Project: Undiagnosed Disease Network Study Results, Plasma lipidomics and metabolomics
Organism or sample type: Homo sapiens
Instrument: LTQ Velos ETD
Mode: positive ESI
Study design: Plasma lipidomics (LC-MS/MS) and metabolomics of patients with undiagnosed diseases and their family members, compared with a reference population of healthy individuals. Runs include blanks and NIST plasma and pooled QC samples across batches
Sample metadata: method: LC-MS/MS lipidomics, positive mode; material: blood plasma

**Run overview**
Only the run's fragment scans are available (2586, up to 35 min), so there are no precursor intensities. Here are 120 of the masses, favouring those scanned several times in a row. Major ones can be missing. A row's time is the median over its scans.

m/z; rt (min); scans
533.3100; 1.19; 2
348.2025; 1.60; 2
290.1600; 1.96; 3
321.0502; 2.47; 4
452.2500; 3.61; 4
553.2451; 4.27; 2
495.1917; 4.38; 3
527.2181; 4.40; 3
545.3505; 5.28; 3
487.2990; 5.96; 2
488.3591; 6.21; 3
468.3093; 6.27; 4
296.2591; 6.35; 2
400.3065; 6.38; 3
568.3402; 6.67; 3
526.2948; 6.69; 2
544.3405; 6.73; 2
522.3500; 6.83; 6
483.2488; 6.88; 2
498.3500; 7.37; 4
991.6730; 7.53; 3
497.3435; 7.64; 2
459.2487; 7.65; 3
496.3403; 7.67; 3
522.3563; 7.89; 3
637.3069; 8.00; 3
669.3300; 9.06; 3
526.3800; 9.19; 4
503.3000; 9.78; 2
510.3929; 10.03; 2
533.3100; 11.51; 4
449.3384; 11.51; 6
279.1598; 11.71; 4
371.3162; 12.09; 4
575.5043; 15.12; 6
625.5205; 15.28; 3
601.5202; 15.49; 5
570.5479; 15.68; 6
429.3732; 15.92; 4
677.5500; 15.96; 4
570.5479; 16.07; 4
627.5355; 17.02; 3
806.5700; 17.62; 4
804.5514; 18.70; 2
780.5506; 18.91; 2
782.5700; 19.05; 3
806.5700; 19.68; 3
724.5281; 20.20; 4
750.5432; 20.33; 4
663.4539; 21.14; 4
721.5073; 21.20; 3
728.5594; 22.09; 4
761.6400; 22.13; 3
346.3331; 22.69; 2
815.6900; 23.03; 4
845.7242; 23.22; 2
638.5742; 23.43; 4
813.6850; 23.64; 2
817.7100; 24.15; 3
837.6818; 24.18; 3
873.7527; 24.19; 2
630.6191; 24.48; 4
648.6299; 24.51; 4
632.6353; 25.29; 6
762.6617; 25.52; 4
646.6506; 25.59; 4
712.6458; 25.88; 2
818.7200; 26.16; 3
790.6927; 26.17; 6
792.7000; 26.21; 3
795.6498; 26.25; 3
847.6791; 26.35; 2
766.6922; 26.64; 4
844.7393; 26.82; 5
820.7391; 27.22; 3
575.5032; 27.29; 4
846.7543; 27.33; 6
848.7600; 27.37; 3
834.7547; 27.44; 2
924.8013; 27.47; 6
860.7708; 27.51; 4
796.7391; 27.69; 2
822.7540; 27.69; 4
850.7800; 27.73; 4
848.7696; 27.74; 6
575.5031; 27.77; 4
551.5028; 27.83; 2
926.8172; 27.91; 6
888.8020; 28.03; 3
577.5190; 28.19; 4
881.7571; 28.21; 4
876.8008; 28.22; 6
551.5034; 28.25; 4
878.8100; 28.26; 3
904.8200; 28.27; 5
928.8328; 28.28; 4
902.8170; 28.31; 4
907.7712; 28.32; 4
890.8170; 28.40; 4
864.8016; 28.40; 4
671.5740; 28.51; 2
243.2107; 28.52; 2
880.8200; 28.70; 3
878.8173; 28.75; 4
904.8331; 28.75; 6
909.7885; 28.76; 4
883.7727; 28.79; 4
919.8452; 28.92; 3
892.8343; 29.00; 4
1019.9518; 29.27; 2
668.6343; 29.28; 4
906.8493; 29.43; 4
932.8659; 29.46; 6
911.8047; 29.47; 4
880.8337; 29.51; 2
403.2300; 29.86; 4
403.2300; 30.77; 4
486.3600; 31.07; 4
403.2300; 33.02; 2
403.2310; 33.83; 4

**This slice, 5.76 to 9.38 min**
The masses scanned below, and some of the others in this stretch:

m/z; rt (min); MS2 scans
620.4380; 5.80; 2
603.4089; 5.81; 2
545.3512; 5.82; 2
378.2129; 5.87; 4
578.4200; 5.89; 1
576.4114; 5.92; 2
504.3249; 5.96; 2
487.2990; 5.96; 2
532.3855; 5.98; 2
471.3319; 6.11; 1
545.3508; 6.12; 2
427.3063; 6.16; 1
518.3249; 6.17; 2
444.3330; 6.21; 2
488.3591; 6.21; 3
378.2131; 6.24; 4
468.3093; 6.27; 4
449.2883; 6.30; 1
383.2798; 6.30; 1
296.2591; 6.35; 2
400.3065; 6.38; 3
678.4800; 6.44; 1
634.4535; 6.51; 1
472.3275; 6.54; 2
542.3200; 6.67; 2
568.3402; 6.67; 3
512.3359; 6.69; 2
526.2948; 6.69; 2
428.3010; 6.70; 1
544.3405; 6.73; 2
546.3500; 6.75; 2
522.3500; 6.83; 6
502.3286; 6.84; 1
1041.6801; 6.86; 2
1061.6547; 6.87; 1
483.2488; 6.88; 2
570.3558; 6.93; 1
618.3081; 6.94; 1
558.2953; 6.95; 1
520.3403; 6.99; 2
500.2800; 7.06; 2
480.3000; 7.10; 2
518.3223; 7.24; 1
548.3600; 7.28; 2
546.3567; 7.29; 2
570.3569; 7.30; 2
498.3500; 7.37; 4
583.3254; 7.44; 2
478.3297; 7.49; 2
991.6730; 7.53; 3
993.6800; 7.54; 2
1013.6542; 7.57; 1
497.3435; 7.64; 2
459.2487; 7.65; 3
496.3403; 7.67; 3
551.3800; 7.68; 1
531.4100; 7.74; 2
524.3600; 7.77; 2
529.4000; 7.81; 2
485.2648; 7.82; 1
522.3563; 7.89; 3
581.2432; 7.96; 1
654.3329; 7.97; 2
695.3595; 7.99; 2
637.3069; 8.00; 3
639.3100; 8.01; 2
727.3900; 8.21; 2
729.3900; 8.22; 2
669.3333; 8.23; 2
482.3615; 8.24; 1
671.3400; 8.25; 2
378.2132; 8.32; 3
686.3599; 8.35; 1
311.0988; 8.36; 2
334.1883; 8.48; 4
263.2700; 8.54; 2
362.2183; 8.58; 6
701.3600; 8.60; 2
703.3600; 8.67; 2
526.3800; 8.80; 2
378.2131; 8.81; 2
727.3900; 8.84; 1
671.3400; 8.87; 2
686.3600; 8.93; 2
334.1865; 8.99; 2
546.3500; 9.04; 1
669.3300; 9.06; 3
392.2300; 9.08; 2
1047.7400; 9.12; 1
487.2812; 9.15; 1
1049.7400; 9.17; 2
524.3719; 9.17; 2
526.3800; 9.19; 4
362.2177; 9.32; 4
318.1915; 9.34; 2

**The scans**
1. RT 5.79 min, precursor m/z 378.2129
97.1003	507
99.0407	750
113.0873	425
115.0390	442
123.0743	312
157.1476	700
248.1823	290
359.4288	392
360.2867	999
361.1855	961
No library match. No formula scored well. Losses from the precursor: NH3 to 361.1855. By mass alone: 115.0390 C5H7O3+.

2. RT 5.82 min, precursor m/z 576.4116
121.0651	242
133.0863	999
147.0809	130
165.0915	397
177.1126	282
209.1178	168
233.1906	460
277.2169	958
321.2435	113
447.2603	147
[M+NH4]+ of C30H54O9; best candidate, uncertain: Anapoe-X-114, CC(C)(C)CC(C)(C)c1ccc(OCCOCCOCCOCCOCCOCCOCCOCCO)cc1. Confidence 0.61.
Candidates for C30H54O9 [M+NH4]+, with the chance of each: Anapoe-X-114, CC(C)(C)CC(C)(C)c1ccc(OCCOCCOCCOCCOCCOCCOCCOCCO)cc1 (61%) | none of these (39%)
Peak assignments: 121.0651 C8H9O+ | 133.0863 C6H13O3+ | 147.0809 C10H11O+ | 165.0915 C10H13O2+ | 177.1126 C8H17O4+ | 209.1178 C12H17O3+ | 233.1906 C16H25O+ | 277.2169 C18H29O2+ | 447.2603 C22H39O9+

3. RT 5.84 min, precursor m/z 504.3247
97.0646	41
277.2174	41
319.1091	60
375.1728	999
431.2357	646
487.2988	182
Tentative composition C29H47NO4P+. Confidence 0.59.
Candidates for C29H43O4P [M+NH4]+, with the chance of each: CC(C)(C)c1cc2c(c(C(C)(C)C)c1)OP(=O)(O)Oc1c(cc(C(C)(C)C)cc1C(C)(C)C)C2 (47%) | none of these (53%)
Peak assignments: 97.0646 C6H9O+ | 319.1091 C17H20O4P+ | 375.1728 C21H28O4P+ | 431.2357 C25H36O4P+ (loss of C4H11N) | 487.2988 C29H44O4P+ (loss of NH3)

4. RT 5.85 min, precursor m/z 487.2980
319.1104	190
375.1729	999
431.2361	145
[M+H]+ of C29H43O4P; best candidate, uncertain: CC(C)(C)c1cc2c(c(C(C)(C)C)c1)OP(=O)(O)Oc1c(cc(C(C)(C)C)cc1C(C)(C)C)C2. Confidence 0.54.
Candidates for C29H43O4P [M+H]+, with the chance of each: CC(C)(C)c1cc2c(c(C(C)(C)C)c1)OP(=O)(O)Oc1c(cc(C(C)(C)C)cc1C(C)(C)C)C2 (54%) | CC(C)(C)c1ccc2c(C(C)(C)C)c1Cc1c(C(C)(C)C)ccc(c1C(C)(C)C)OP(=O)(O)O2 (4%) | COP1(=O)Oc2c(cc(C(C)(C)C)cc2C(C)(C)C)-c2cc(C(C)(C)C)cc(C(C)(C)C)c2O1 (4%) | CC(C)(C)c1cc2c(c(C(C)(C)C)c1)Cc1c(cc(C(C)(C)C)cc1C(C)(C)C)OP(=O)(O)O2 (4%) | none of these (34%)
Peak assignments: 319.1104 C17H20O4P+ | 375.1729 C21H28O4P+ | 431.2361 C25H36O4P+ (loss of C4H8)

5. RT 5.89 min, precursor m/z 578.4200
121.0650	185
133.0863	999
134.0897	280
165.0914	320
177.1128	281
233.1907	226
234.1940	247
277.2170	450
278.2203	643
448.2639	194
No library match. No formula scored well. By mass alone: 133.0863 C6H13O3+, 121.0650 C8H9O+.

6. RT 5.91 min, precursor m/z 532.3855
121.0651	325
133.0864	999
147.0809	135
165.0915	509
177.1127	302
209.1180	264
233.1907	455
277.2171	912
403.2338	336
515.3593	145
[M+NH4]+ of C28H50O8, probably CC(C)(C)CC(C)(C)c1ccc(OCCOCCOCCOCCOCCOCCOCCO)cc1. Confidence 0.73.
Candidates for C28H50O8 [M+NH4]+, with the chance of each: CC(C)(C)CC(C)(C)c1ccc(OCCOCCOCCOCCOCCOCCOCCO)cc1 (73%) | none of these (27%)
Peak assignments: 121.0651 C8H9O+ | 147.0809 C10H11O+ | 165.0915 C10H13O2+ | 209.1180 C12H17O3+ | 233.1907 C16H25O+ | 277.2171 C18H29O2+ | 403.2338 C20H35O8+ | 515.3593 C28H51O8+ (loss of NH3)

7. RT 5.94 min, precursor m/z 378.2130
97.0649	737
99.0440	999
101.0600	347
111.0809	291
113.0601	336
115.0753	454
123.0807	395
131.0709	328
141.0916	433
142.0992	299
Tentative composition C17H32NO8+. This spectrum alone may not be enough to confirm it. Confidence 0.67.
Peak assignments: 97.0649 C6H9O+ | 99.0440 C5H7O2+ | 101.0600 C5H9O2+ | 111.0809 C7H11O+ | 113.0601 C6H9O2+ | 115.0753 C6H11O2+ | 123.0807 C8H11O+ | 131.0709 C6H11O3+ | 141.0916 C8H13O2+

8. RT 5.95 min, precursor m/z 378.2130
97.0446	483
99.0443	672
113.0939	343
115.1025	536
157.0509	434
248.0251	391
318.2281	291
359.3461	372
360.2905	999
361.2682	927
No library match. No formula scored well. By mass alone: 99.0443 C5H7O2+.

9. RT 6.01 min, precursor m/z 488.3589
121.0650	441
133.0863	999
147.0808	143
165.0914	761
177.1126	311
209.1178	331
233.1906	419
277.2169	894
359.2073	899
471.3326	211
[M+NH4]+ of C26H46O7, probably CC(C)(C)CC(C)(C)c1ccc(OCCOCCOCCOCCOCCOCCO)cc1. Confidence 0.73.
Candidates for C26H46O7 [M+NH4]+, with the chance of each: CC(C)(C)CC(C)(C)c1ccc(OCCOCCOCCOCCOCCOCCO)cc1 (73%) | none of these (27%)
Peak assignments: 121.0650 C8H9O+ | 147.0808 C10H11O+ | 165.0914 C10H13O2+ | 209.1178 C12H17O3+ | 233.1906 C16H25O+ | 359.2073 C18H31O7+ | 471.3326 C26H47O7+ (loss of NH3)

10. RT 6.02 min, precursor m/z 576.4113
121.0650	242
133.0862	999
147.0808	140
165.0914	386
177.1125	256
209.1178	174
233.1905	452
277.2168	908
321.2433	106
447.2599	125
[M+NH4]+ of C30H54O9; best candidate, uncertain: Anapoe-X-114, CC(C)(C)CC(C)(C)c1ccc(OCCOCCOCCOCCOCCOCCOCCOCCO)cc1. Confidence 0.61. Class: Benzene and substituted derivatives.
Candidates for C30H54O9 [M+NH4]+, with the chance of each: Anapoe-X-114, CC(C)(C)CC(C)(C)c1ccc(OCCOCCOCCOCCOCCOCCOCCOCCO)cc1 (61%) | none of these (39%)
Peak assignments: 121.0650 C8H9O+ | 133.0862 C6H13O3+ | 147.0808 C10H11O+ | 165.0914 C10H13O2+ | 177.1125 C8H17O4+ | 209.1178 C12H17O3+ | 233.1905 C16H25O+ | 277.2168 C18H29O2+ | 447.2599 C22H39O9+

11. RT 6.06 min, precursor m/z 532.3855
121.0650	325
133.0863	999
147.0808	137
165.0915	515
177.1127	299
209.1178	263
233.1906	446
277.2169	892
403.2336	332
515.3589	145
[M+NH4]+ of C28H50O8, probably CC(C)(C)CC(C)(C)c1ccc(OCCOCCOCCOCCOCCOCCOCCO)cc1. Confidence 0.73.
Candidates for C28H50O8 [M+NH4]+, with the chance of each: CC(C)(C)CC(C)(C)c1ccc(OCCOCCOCCOCCOCCOCCOCCO)cc1 (73%) | none of these (27%)
Peak assignments: 121.0650 C8H9O+ | 147.0808 C10H11O+ | 165.0915 C10H13O2+ | 209.1178 C12H17O3+ | 233.1906 C16H25O+ | 277.2169 C18H29O2+ | 403.2336 C20H35O8+ | 515.3589 C28H51O8+ (loss of NH3)

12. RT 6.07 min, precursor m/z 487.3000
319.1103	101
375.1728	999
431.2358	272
[M+H]+ of C29H43O4P; best candidate, uncertain: CC(C)(C)c1cc2c(c(C(C)(C)C)c1)OP(=O)(O)Oc1c(cc(C(C)(C)C)cc1C(C)(C)C)C2. Confidence 0.52.
Candidates for C29H43O4P [M+H]+, with the chance of each: CC(C)(C)c1cc2c(c(C(C)(C)C)c1)OP(=O)(O)Oc1c(cc(C(C)(C)C)cc1C(C)(C)C)C2 (52%) | CC(C)(C)c1ccc2c(C(C)(C)C)c1Cc1c(C(C)(C)C)ccc(c1C(C)(C)C)OP(=O)(O)O2 (4%) | COP1(=O)Oc2c(cc(C(C)(C)C)cc2C(C)(C)C)-c2cc(C(C)(C)C)cc(C(C)(C)C)c2O1 (4%) | CC(C)(C)c1cc2c(c(C(C)(C)C)c1)Cc1c(cc(C(C)(C)C)cc1C(C)(C)C)OP(=O)(O)O2 (4%) | none of these (36%)
Peak assignments: 319.1103 C17H20O4P+ | 375.1728 C21H28O4P+ | 431.2358 C25H36O4P+ (loss of C4H8)

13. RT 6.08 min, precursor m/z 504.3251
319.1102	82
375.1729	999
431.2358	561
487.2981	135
This mass peaks at the same time as that of scan 4, and the two masses fit one molecule, C29H43O4P, as [M+H]+ there and [M+NH4]+ here. The ion is then C29H47NO4P+.
Candidates for C29H43O4P [M+NH4]+, with the chance of each: CC(C)(C)c1cc2c(c(C(C)(C)C)c1)OP(=O)(O)Oc1c(cc(C(C)(C)C)cc1C(C)(C)C)C2 (47%) | none of these (53%)
Peak assignments: 319.1102 C17H20O4P+ | 375.1729 C21H28O4P+ | 431.2358 C25H36O4P+ (loss of C4H11N) | 487.2981 C29H44O4P+ (loss of NH3)

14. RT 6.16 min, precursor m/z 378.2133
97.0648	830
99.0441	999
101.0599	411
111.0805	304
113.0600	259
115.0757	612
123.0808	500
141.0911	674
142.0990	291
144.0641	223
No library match. Ranked ion formulas (unconfirmed): C17H32NO8+, score 0.35. By mass alone: 123.0808 C8H11O+, 115.0757 C6H11O2+, 113.0600 C6H9O2+, 101.0599 C5H9O2+.

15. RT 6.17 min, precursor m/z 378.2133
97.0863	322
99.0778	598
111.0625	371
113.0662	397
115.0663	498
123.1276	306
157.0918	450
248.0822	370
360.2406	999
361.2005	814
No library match. No formula scored well.

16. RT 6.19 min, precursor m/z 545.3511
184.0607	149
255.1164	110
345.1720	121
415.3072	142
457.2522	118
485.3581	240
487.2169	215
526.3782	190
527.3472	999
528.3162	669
Tentative composition C31H50N2O4P+. This ion alone may not settle the call.

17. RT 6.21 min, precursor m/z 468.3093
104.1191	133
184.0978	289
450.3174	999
The ion is C22H47NO7P+. This scan alone may not settle the call. Some main peaks are unassigned, so the spectrum may be mixed.

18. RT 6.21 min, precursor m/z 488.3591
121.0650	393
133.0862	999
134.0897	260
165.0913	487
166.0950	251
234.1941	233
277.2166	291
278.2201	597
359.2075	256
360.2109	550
[M+NH4]+ of C26H46O7; best candidate, uncertain: CC(C)(C)CC(C)(C)c1ccc(OCCOCCOCCOCCOCCOCCO)cc1.

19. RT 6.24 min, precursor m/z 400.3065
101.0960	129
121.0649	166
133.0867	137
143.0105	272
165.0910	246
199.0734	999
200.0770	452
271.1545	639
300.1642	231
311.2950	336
The ion is C22H42NO5+.

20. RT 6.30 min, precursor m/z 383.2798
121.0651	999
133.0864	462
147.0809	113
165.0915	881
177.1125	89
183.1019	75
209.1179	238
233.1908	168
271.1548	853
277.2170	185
[M+H]+ of C22H38O5, probably Triton X-45(n=4), CC(C)(C)CC(C)(C)c1ccc(OCCOCCOCCOCCO)cc1. Confidence 0.75.
Candidates for C22H38O5 [M+H]+, with the chance of each: Triton X-45(n=4), CC(C)(C)CC(C)(C)c1ccc(OCCOCCOCCOCCO)cc1 (75%) | none of these (25%)
Peak assignments: 121.0651 C8H9O+ | 147.0809 C10H11O+ | 165.0915 C10H13O2+ | 183.1019 C10H15O3+ | 209.1179 C12H17O3+ | 233.1908 C16H25O+ | 271.1548 C14H23O5+ | 277.2170 C18H29O2+

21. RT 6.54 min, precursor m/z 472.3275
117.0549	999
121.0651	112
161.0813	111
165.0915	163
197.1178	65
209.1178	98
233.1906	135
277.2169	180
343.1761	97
Ion C25H46NO7+, likely [M+NH4]+ of C25H42O7; structure open. Confidence 0.99.
Candidates for C25H42O7 [M+NH4]+, with the chance of each: COC(=O)COCCOCCOCCOCCOc1ccc(C(C)(C)CC(C)(C)C)cc1 (in silico) (21%) | CCCCCCCCc1ccc(OCCOCCOCCOCCOCC(=O)OC)cc1 (4%) | none of these (75%)
Peak assignments: 117.0549 C5H9O3+ | 121.0651 C8H9O+ | 161.0813 C7H13O4+ | 165.0915 C10H13O2+ | 197.1178 C11H17O3+ | 209.1178 C12H17O3+ | 233.1906 C16H25O+ | 277.2169 C18H29O2+ | 343.1761 C17H27O7+

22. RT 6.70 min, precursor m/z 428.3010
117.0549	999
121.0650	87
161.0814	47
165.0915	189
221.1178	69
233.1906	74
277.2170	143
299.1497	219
The ion is C23H42NO6+. Confidence 1.00. Class: Benzene and substituted derivatives.
Peak assignments: 117.0549 C5H9O3+ | 121.0650 C8H9O+ | 161.0814 C7H13O4+ | 165.0915 C10H13O2+ | 221.1178 C13H17O3+ | 233.1906 C16H25O+ | 277.2170 C18H29O2+ | 299.1497 C15H23O6+

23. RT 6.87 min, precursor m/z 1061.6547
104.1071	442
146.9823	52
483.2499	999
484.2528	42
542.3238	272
The ion is C52H100N2NaO14P2+. Confidence 0.91.
Peak assignments: 104.1071 C5H14NO+ | 146.9823 C2H5NaO4P+

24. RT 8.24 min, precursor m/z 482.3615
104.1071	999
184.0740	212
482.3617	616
Probably LPC O-16:0, C24H52NO6P, as [M+H]+. Confidence 0.84.
Peak assignments: 104.1071 C5H14NO+ | 184.0740 C5H15NO4P+ | 482.3617 precursor

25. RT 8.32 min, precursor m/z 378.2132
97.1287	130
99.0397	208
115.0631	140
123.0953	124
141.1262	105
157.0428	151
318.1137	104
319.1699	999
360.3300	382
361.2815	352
Tentative composition C17H32NO8+. This scan alone may not settle the call. Some main peaks are unassigned, so the spectrum may be mixed.

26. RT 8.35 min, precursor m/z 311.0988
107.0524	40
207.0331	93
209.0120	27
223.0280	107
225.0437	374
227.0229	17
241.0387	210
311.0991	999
Likely siloxane background ion. Confidence 0.95.

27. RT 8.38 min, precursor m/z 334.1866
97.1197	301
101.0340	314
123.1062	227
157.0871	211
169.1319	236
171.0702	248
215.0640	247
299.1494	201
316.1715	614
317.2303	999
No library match. No formula scored well. Losses from the precursor: H2O + NH3 to 299.1494. By mass alone: 157.0871 C8H13O3+, 101.0340 C3H5N2O2+.

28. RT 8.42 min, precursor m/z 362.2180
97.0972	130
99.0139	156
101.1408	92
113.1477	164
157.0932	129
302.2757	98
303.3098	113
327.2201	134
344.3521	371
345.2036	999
The ion is C17H32NO7+. This scan alone may not settle the call.

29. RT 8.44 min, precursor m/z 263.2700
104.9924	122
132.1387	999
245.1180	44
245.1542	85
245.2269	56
Tentative composition C14H35N2O2+. Confidence 0.74.
Peak assignments: 132.1387 C7H18NO+

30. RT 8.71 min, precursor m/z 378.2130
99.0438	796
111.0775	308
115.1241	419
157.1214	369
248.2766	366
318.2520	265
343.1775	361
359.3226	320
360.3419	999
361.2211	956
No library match. No formula scored well. Losses from the precursor: H2O + NH3 to 343.1775.

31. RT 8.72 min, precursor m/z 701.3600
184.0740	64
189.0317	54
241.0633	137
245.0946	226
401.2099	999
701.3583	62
Tentative composition C35H59O10P2+. Confidence 0.75.
Peak assignments: 189.0317 C7H10O4P+ | 241.0633 C11H14O4P+ | 245.0946 C11H18O4P+ | 401.2099 C20H34O6P+ | 701.3583 precursor

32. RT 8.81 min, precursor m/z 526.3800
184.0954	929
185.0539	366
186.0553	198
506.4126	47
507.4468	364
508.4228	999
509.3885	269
Tentative composition C26H55NO7P+. What was isolated is the M+2 isotope of that ion.

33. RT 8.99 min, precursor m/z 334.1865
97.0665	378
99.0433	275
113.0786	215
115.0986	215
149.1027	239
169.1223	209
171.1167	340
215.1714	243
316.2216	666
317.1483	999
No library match. No formula scored well.

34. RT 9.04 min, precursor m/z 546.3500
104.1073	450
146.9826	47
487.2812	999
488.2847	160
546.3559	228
A weak lead: LPC 18:0, C26H54NO7P, [M+Na]+. Confidence 0.70.
Peak assignments: 104.1073 C5H14NO+ | 146.9826 C2H5NaO4P+ | 487.2812 C23H45NaO7P+ (loss of C3H9N) | 546.3559 precursor

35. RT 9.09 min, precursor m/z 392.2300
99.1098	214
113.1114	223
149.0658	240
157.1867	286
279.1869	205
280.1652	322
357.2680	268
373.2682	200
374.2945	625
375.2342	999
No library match. No formula scored well.

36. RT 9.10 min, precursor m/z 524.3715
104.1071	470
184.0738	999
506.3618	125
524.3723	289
LPC 18:0, C26H54NO7P, [M+H]+; lysophosphatidylcholine by its class-specific fragments.
Peak assignments: 104.1071 C5H14NO+ | 184.0738 C5H15NO4P+ | 506.3618 C26H53NO6P+ (loss of H2O) | 524.3723 precursor

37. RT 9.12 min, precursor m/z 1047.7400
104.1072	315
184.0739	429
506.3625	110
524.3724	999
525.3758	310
Elutes with scan 36, and the two masses fit one molecule, C26H54NO7P, as [M+H]+ there and [2M+H]+ here. That would make the ion C52H109N2O14P2+.

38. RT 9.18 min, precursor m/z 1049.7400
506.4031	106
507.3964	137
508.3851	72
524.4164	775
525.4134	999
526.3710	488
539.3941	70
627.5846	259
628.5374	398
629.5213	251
Tentative composition C52H109N2O14P2+. What was isolated is the M+2 isotope of that ion.

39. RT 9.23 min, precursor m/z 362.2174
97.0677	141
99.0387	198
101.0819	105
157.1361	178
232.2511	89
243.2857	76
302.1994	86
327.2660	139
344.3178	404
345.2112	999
The ion is C17H32NO7+. This scan alone may not settle the call.

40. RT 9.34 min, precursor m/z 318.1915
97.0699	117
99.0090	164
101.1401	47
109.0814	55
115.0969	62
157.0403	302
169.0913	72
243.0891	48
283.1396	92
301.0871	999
The ion is C15H28NO6+. This scan alone may not settle the call. Some main peaks are unassigned, so the spectrum may be mixed.

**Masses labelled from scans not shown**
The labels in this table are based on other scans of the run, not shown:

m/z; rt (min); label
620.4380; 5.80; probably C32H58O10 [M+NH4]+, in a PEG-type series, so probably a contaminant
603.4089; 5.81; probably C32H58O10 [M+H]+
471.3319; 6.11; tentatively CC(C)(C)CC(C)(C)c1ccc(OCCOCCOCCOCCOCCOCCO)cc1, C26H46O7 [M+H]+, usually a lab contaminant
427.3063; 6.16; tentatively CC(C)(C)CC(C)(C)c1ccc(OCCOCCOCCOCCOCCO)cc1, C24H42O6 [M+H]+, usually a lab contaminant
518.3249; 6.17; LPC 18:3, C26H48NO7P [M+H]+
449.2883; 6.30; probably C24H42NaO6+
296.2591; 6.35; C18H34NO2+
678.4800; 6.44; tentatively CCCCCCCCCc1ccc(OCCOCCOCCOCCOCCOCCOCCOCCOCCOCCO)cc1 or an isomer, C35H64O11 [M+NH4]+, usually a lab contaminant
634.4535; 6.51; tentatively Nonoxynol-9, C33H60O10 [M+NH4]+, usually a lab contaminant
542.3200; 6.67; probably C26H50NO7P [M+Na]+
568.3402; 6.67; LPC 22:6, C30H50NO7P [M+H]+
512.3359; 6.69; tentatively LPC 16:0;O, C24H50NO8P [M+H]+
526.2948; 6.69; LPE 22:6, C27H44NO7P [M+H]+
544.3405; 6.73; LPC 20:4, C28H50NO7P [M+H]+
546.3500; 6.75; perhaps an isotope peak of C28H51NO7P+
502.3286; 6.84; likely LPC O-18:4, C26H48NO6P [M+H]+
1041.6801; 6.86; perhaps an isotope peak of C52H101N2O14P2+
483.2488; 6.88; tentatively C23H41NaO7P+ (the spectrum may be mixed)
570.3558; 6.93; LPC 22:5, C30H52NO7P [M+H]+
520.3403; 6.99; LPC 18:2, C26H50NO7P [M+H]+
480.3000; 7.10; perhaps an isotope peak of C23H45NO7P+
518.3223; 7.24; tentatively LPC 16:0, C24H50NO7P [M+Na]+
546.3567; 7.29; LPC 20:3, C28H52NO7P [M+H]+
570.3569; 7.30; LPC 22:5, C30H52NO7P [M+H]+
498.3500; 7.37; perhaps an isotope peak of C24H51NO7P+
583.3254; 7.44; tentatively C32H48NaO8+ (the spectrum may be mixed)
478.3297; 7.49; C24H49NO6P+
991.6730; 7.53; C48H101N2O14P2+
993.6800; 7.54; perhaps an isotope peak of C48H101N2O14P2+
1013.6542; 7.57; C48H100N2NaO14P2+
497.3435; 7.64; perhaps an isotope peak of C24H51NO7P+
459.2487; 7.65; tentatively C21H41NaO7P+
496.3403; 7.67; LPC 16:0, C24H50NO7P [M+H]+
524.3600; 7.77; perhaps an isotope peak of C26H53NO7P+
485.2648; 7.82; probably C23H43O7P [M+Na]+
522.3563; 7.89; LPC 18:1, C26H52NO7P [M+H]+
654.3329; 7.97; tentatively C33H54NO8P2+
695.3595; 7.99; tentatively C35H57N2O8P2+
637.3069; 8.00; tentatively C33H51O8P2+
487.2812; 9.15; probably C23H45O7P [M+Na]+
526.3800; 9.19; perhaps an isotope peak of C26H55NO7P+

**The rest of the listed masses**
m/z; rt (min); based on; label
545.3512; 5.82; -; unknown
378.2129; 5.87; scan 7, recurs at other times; tentatively C17H32NO8+ (perhaps background, or a peak's tail)
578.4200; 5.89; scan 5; unknown
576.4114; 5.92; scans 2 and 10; tentatively Anapoe-X-114, C30H54O9 [M+NH4]+, usually a lab contaminant
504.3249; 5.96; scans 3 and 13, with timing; probably [M+NH4]+ of the molecule that gives 487.2990 (C29H43O4P), usually a lab contaminant
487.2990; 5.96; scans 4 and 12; tentatively CC(C)(C)c1cc2c(c(C(C)(C)C)c1)OP(=O)(O)Oc1c(cc(C(C)(C)C)cc1C(C)(C)C)C2, C29H43O4P [M+H]+, usually a lab contaminant
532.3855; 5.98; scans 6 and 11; likely CC(C)(C)CC(C)(C)c1ccc(OCCOCCOCCOCCOCCOCCOCCO)cc1, C28H50O8 [M+NH4]+, usually a lab contaminant
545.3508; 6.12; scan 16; tentatively C31H50N2O4P+
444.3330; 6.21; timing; probably [M+NH4]+ of the molecule that gives 427.3063 (tentatively CC(C)(C)CC(C)(C)c1ccc(OCCOCCOCCOCCOCCO)cc1), usually a lab contaminant
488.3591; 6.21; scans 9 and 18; likely CC(C)(C)CC(C)(C)c1ccc(OCCOCCOCCOCCOCCOCCO)cc1, C26H46O7 [M+NH4]+, usually a lab contaminant
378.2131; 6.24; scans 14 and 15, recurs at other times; unknown (perhaps background, or a peak's tail)
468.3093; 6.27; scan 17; probably C22H47NO7P+ (the spectrum may be mixed)
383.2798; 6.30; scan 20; likely Triton X-45(n=4), C22H38O5 [M+H]+, usually a lab contaminant
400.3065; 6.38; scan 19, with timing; probably [M+NH4]+ of the molecule that gives 383.2798 (likely Triton X-45(n=4)), usually a lab contaminant
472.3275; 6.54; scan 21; probably C25H42O7 [M+NH4]+
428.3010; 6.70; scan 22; C23H42NO6+
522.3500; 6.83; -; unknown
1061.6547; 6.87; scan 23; C52H100N2NaO14P2+
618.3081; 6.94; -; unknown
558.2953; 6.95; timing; probably [M+K]+ of the molecule that gives 520.3403 (LPC 18:2)
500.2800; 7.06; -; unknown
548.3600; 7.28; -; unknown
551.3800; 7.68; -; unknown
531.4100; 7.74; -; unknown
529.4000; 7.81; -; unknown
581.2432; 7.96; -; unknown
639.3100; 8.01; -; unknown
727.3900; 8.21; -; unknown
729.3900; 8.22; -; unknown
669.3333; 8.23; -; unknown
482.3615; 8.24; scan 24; likely LPC O-16:0, C24H52NO6P [M+H]+
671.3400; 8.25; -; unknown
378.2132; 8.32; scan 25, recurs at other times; tentatively C17H32NO8+ (the spectrum may be mixed) (perhaps background, or a peak's tail)
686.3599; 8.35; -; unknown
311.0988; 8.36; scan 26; probably a siloxane background ion
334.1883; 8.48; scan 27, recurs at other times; unknown (perhaps background, or a peak's tail)
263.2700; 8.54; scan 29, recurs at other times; tentatively C14H35N2O2+ (perhaps background, or a peak's tail)
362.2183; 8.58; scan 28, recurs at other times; probably C17H32NO7+ (perhaps background, or a peak's tail)
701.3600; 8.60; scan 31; tentatively C35H59O10P2+
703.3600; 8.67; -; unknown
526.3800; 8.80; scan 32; perhaps an isotope peak of C26H55NO7P+
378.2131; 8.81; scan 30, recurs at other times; unknown (perhaps background, or a peak's tail)
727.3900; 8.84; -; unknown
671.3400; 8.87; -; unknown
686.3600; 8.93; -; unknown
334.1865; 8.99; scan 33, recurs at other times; unknown (perhaps background, or a peak's tail)
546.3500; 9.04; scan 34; tentatively LPC 18:0, C26H54NO7P [M+Na]+
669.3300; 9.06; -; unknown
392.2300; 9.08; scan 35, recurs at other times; unknown (perhaps background, or a peak's tail)
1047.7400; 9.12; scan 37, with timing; probably [2M+H]+ of the molecule that gives 524.3719 (LPC 18:0)
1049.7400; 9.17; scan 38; perhaps an isotope peak of C52H109N2O14P2+
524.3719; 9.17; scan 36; LPC 18:0, C26H54NO7P [M+H]+
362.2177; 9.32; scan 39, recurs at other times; probably C17H32NO7+ (perhaps background, or a peak's tail)
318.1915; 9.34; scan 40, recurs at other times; probably C15H28NO6+ (the spectrum may be mixed) (perhaps background, or a peak's tail)

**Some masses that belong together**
- At 5.96 min, 2 masses probably come from one molecule, tentatively CC(C)(C)c1cc2c(c(C(C)(C)C)c1)OP(=O)(O)Oc1c(cc(C(C)(C)C)cc1C(C)(C)C)C2 (C29H43O4P), usually a lab contaminant: 487.2990 [M+H]+ and 504.3249 [M+NH4]+.
- At 6.16 min, 2 masses probably come from one molecule, tentatively CC(C)(C)CC(C)(C)c1ccc(OCCOCCOCCOCCOCCO)cc1 (C24H42O6), usually a lab contaminant: 427.3063 [M+H]+ and 444.3330 [M+NH4]+.
- At 6.30 min, 2 masses probably come from one molecule, likely Triton X-45(n=4) (C22H38O5), usually a lab contaminant: 383.2798 [M+H]+ and 400.3065 [M+NH4]+.
- At 6.99 min, 2 masses probably come from one molecule, LPC 18:2 (C26H50NO7P): 520.3403 [M+H]+ and 558.2953 [M+K]+.
- At 9.17 min, 2 masses probably come from one molecule, LPC 18:0 (C26H54NO7P): 524.3719 [M+H]+ and 1047.7400 [2M+H]+.